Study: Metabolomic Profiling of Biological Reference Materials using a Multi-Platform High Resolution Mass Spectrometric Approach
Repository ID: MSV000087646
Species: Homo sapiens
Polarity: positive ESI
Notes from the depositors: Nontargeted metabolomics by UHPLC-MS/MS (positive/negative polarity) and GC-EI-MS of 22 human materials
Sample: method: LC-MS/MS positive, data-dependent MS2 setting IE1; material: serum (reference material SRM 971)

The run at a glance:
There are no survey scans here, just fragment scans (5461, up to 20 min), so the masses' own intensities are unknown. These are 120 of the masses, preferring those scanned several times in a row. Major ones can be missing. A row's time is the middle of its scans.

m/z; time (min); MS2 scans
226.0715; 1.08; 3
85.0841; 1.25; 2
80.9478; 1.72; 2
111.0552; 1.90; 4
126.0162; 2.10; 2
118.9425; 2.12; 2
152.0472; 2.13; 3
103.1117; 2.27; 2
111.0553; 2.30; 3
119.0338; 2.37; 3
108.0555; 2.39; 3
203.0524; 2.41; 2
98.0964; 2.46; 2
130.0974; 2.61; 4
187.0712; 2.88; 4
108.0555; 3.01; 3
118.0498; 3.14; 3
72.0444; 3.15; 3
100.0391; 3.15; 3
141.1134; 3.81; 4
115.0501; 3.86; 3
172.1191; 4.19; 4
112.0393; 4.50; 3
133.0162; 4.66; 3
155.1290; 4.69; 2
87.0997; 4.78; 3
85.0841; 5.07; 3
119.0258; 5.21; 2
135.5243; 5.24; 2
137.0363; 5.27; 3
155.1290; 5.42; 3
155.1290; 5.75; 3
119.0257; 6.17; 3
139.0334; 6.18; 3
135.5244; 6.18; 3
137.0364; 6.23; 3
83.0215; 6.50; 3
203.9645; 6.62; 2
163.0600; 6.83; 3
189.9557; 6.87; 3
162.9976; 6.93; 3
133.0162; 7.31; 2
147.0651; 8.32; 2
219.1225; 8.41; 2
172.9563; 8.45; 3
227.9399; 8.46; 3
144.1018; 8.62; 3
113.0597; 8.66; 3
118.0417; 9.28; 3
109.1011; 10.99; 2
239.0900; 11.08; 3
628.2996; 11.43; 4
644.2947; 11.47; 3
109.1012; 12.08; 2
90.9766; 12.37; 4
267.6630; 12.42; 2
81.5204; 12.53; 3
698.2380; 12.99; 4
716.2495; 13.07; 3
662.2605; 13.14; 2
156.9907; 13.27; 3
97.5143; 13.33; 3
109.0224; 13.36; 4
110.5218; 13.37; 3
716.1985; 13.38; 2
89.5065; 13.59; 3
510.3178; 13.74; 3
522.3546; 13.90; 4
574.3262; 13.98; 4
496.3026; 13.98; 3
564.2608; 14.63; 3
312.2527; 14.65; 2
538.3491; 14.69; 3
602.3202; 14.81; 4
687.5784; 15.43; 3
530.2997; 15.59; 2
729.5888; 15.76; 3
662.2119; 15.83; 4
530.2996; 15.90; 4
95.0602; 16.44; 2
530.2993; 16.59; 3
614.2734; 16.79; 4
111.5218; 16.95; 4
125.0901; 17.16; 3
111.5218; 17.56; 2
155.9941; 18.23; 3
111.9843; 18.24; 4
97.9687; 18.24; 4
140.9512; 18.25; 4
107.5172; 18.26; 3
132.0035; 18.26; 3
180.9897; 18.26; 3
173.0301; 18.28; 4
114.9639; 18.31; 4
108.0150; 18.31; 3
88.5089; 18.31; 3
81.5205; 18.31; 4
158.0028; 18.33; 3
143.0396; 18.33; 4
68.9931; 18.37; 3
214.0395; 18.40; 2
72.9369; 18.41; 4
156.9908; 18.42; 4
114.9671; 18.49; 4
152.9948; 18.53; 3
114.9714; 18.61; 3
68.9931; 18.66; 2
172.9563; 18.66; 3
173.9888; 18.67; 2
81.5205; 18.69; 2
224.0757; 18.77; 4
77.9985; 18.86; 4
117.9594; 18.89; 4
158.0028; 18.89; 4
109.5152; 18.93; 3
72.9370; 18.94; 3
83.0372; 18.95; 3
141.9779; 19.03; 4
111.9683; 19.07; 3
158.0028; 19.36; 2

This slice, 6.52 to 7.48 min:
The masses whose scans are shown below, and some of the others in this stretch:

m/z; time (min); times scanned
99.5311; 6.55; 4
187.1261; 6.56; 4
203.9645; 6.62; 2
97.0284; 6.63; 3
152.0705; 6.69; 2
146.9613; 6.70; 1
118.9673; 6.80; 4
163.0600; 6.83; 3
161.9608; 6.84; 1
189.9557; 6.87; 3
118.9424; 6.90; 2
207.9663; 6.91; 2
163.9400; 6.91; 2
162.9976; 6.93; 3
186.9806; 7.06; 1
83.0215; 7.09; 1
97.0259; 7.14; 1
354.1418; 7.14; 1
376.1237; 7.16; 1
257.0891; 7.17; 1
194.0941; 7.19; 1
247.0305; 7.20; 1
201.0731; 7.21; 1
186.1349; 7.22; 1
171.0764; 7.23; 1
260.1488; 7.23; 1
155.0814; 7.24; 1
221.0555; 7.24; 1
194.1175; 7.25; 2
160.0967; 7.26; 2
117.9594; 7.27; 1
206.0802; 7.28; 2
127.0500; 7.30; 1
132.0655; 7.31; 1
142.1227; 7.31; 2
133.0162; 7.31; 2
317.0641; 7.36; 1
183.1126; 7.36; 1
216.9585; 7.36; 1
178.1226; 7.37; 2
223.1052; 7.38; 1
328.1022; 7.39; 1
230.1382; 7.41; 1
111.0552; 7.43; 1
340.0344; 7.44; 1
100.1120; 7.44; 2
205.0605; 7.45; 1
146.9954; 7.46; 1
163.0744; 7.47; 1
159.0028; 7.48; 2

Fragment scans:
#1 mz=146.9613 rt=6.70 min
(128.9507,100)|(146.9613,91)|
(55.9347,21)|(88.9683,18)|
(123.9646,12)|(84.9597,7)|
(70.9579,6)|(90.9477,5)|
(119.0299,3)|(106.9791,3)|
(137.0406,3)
Likely inorganic or metal-containing ion. Confidence 0.80.

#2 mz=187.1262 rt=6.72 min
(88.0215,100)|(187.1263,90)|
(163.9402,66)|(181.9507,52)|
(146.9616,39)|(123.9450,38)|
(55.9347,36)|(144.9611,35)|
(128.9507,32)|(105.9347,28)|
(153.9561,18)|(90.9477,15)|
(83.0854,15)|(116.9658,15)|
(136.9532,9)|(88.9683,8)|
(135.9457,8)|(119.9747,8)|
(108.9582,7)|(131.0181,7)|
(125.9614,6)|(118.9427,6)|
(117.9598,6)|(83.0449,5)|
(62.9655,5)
Composition C9H19N2S+; not identified further. This scan alone may not settle the call. Much of the strong signal is not assigned to this ion.

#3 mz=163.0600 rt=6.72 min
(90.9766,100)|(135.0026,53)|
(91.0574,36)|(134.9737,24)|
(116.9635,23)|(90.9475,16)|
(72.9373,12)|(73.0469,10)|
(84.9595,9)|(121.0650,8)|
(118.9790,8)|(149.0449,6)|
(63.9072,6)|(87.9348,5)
Composition C6H11O5+; not identified further. This ion alone may not settle the call. Much of the strong signal is not assigned to this ion.

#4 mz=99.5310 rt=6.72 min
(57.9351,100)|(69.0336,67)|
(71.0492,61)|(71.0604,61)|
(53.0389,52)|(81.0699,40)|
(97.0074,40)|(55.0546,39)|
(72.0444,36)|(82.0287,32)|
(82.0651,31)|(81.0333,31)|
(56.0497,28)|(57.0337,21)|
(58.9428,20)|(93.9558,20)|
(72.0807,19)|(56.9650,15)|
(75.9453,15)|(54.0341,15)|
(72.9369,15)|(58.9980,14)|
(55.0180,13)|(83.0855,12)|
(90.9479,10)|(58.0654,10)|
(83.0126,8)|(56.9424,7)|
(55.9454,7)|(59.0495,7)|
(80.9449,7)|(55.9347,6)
Unassigned.

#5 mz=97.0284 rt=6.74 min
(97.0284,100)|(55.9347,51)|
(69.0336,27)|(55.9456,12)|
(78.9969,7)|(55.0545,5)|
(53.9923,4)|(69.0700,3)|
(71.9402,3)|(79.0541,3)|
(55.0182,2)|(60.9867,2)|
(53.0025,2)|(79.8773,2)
Ion formula probably C5H5O2+.

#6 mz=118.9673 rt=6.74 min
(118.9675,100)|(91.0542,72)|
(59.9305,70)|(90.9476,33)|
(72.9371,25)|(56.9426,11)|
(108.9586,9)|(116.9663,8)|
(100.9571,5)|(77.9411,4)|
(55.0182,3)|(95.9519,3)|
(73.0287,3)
Likely inorganic or metal-containing ion. Confidence 0.80.

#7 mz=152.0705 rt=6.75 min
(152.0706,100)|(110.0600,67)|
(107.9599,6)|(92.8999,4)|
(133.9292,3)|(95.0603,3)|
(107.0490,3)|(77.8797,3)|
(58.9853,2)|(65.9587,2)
Ion C8H10NO2+, likely [M+H]+ of C8H9NO2; structure open. This scan alone may not settle the call. Confidence 0.79.
Possible structures for C8H9NO2 [M+H]+ (probability): Acetaminophen, CC(=O)Nc1ccc(O)cc1: 0.40; 1-(5-amino-2-hydroxyphenyl)ethanone, CC(=O)c1cc(N)ccc1O: 0.04; none of these: 0.56
Annotated peaks: 152.0706 C8H10NO2+ (precursor); 110.0600 C6H8NO+ (loss of C2H2O); 107.0490 C7H7O+ (loss of CH3NO)

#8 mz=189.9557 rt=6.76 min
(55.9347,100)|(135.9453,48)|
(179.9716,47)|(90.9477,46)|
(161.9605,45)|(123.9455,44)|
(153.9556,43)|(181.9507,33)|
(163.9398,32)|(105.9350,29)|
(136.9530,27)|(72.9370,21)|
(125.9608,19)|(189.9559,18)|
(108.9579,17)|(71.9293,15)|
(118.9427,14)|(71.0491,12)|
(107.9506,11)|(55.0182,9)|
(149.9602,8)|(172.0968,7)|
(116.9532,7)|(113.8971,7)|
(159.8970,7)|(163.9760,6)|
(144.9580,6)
Likely inorganic or metal-containing ion. Confidence 0.80.

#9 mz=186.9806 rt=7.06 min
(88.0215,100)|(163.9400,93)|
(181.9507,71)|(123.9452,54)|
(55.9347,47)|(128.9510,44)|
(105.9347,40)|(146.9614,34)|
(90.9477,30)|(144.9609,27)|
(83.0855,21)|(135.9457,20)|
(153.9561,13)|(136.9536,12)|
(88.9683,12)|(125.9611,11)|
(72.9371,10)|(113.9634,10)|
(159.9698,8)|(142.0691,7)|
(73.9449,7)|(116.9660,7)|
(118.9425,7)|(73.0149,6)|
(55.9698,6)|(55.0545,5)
Likely inorganic or metal-containing ion. Confidence 0.80.

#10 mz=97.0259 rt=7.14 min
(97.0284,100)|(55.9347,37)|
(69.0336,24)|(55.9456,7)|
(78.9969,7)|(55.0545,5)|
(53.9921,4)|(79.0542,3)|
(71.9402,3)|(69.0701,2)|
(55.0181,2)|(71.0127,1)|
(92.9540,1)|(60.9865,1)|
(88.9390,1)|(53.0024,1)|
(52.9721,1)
Not annotated.

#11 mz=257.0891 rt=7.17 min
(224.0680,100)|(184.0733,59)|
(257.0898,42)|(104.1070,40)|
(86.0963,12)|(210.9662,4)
Candidate ion formulas, none certain: C7H18N2O6P+ 0.66. If right, neutral C7H17N2O6P, [M+H]+. Assuming C7H18N2O6P+: assigned product ions: 184.0733 C5H15NO4P+, 104.1070 C5H14NO+, 86.0963 C5H12N+.

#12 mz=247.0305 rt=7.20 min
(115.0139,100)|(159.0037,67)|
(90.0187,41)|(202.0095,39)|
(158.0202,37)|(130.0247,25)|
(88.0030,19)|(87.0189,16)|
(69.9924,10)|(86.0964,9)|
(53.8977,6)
Best formula C6H6N4O7 as [M+H]+; not identified further.
Annotated peaks: 202.0095 C5H4N3O6+ (loss of CH3NO); 159.0037 C4H3N2O5+ (loss of C2H4N2O2); 158.0202 C4H4N3O4+ (loss of C2H3NO3); 130.0247 C3H4N3O3+ (loss of C3H3NO4); 115.0139 C3H3N2O3+ (loss of C3H4N2O4); 90.0187 C2H4NO3+ (loss of C4H3N3O4); 88.0030 C2H2NO3+ (loss of C4H5N3O4); 87.0189 C2H3N2O2+ (loss of C4H4N2O5); 69.9924 C2NO2+ (loss of C4H7N3O5)

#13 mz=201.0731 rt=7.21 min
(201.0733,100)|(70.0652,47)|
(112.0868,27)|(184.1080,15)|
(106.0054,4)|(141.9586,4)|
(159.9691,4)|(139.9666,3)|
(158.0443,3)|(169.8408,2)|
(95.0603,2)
Low-mass fragments fit 70.0652 C4H8N+.

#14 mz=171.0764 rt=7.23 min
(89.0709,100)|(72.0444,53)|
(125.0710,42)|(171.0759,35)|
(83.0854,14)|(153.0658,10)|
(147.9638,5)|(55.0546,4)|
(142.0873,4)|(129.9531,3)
Tentatively 1-methyl-5-imidazolelactic acid, Cn1cncc1CC(O)C(=O)O (C7H10N2O3, [M+H]+). Confidence 0.50.
Possible structures for C7H10N2O3 [M+H]+ (probability): 1-methyl-5-imidazolelactic acid, Cn1cncc1CC(O)C(=O)O: 0.50; none of these: 0.50
Annotated peaks: 171.0759 C7H11N2O3+ (precursor); 153.0658 C7H9N2O2+ (loss of H2O); 125.0710 C6H9N2O+ (loss of CH2O2); 89.0709 C3H9N2O+ (loss of C4H2O2); 83.0854 C6H11+ (loss of CN2O3); 72.0444 C3H6NO+ (loss of C4H5NO2); 55.0546 C4H7+ (loss of C3H4N2O3)

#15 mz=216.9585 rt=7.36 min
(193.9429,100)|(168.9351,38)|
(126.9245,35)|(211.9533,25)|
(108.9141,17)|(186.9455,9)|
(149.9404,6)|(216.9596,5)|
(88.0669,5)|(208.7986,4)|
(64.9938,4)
Likely inorganic or metal-containing ion. Confidence 0.65.

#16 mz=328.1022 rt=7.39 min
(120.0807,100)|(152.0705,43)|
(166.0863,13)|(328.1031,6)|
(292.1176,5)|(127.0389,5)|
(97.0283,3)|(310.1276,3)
Ion formula probably C14H18NO8+. Confidence 0.77.
Annotated peaks: 328.1031 C14H18NO8+ (precursor); 166.0863 C9H12NO2+ (loss of C5H6O6); 152.0705 C8H10NO2+ (loss of C6H8O6); 127.0389 C6H7O3+; 120.0807 C8H10N+

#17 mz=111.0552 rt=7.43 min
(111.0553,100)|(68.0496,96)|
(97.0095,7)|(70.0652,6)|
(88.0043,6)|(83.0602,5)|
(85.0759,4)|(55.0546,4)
Ion C5H7N2O+, likely [M+H]+ of C5H6N2O; structure open. Confidence 0.88.
Possible structures for C5H6N2O [M+H]+ (probability): 2,4-diazabicyclo[3.2.0]hept-6-en-3-one, O=C1NC2C=CC2N1: 0.06; 1H-Pyrrole-2-carboxamide, NC(=O)c1ccc[nH]1: 0.06; 1,3-dihydro-1,3-diazepin-2-one, O=C1NC=CC=CN1: 0.06; pyrrole-1-carboxamide, NC(=O)n1cccc1: 0.05; 4-methylidene-1H-pyrimidin-2-one, C=C1C=CNC(=O)N1: 0.05; none of these: 0.72
Annotated peaks: 111.0553 C5H7N2O+ (precursor); 83.0602 C4H7N2+ (loss of CO); 68.0496 C4H6N+ (loss of HNCO)

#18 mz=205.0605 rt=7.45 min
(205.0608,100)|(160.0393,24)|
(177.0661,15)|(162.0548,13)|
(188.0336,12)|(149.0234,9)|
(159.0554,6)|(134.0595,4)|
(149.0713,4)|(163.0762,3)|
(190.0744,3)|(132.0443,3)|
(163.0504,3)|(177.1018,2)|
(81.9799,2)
Ion C10H9N2O3+, likely [M+H]+ of C10H8N2O3; structure open. Confidence 0.72.
Annotated peaks: 205.0608 C10H9N2O3+ (precursor); 188.0336 C10H6NO3+ (loss of NH3); 177.0661 C9H9N2O2+ (loss of CO); 163.0504 C8H7N2O2+ (loss of C2H2O); 162.0548 C9H8NO2+ (loss of HNCO); 160.0393 C9H6NO2+ (loss of CH3NO); 159.0554 C9H7N2O+ (loss of CH2O2); 149.0713 C8H9N2O+ (loss of C2O2); 149.0234 C8H5O3+ (loss of C2H4N2); 134.0595 C8H8NO+ (loss of C2HNO2); 132.0443 C8H6NO+ (loss of C2H3NO2)

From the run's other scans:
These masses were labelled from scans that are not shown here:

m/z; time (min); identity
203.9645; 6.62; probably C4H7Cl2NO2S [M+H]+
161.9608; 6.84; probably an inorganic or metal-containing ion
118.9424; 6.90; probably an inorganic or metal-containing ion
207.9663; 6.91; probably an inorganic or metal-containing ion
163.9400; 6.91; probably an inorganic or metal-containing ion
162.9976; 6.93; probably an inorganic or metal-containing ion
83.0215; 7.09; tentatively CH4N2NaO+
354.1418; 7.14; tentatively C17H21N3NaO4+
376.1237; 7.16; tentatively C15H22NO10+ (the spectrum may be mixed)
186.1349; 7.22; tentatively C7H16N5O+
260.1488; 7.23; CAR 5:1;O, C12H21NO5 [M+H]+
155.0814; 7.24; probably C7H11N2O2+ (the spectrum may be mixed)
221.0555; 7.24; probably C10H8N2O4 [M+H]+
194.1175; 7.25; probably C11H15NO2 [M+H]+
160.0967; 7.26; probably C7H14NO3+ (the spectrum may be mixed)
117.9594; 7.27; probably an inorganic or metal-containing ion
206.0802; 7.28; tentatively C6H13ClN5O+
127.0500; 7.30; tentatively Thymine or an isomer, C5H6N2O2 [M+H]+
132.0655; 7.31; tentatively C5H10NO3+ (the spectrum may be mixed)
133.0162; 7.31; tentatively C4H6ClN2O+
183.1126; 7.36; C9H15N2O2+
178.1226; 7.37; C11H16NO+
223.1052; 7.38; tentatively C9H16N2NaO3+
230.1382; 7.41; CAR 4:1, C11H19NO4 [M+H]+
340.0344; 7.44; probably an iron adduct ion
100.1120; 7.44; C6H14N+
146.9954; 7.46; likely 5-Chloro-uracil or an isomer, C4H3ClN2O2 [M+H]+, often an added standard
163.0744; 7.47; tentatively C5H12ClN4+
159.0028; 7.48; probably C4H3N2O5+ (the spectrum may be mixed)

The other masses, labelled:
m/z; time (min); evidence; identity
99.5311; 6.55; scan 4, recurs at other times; no label (perhaps background, or a peak's tail)
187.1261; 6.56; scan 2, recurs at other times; probably C9H19N2S+ (the spectrum may be mixed) (perhaps background, or a peak's tail)
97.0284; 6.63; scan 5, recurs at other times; tentatively C5H5O2+ (perhaps background, or a peak's tail)
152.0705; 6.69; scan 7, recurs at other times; probably C8H9NO2 [M+H]+ (perhaps background, or a peak's tail)
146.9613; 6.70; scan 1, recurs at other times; probably an inorganic or metal-containing ion (perhaps background, or a peak's tail)
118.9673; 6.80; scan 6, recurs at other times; probably an inorganic or metal-containing ion (perhaps background, or a peak's tail)
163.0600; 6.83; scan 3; probably C6H11O5+ (the spectrum may be mixed)
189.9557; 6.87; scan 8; probably an inorganic or metal-containing ion
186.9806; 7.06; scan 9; probably an inorganic or metal-containing ion
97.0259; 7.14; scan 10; no label
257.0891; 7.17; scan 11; no label
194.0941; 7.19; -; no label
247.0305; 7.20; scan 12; probably C6H6N4O7 [M+H]+
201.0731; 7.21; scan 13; no label
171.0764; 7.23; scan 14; tentatively 1-methyl-5-imidazolelactic acid, C7H10N2O3 [M+H]+
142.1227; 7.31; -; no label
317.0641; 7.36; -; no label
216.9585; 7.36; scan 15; probably an inorganic or metal-containing ion
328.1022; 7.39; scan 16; tentatively C14H18NO8+
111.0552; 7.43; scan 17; probably C5H6N2O [M+H]+
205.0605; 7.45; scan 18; probably C10H8N2O3 [M+H]+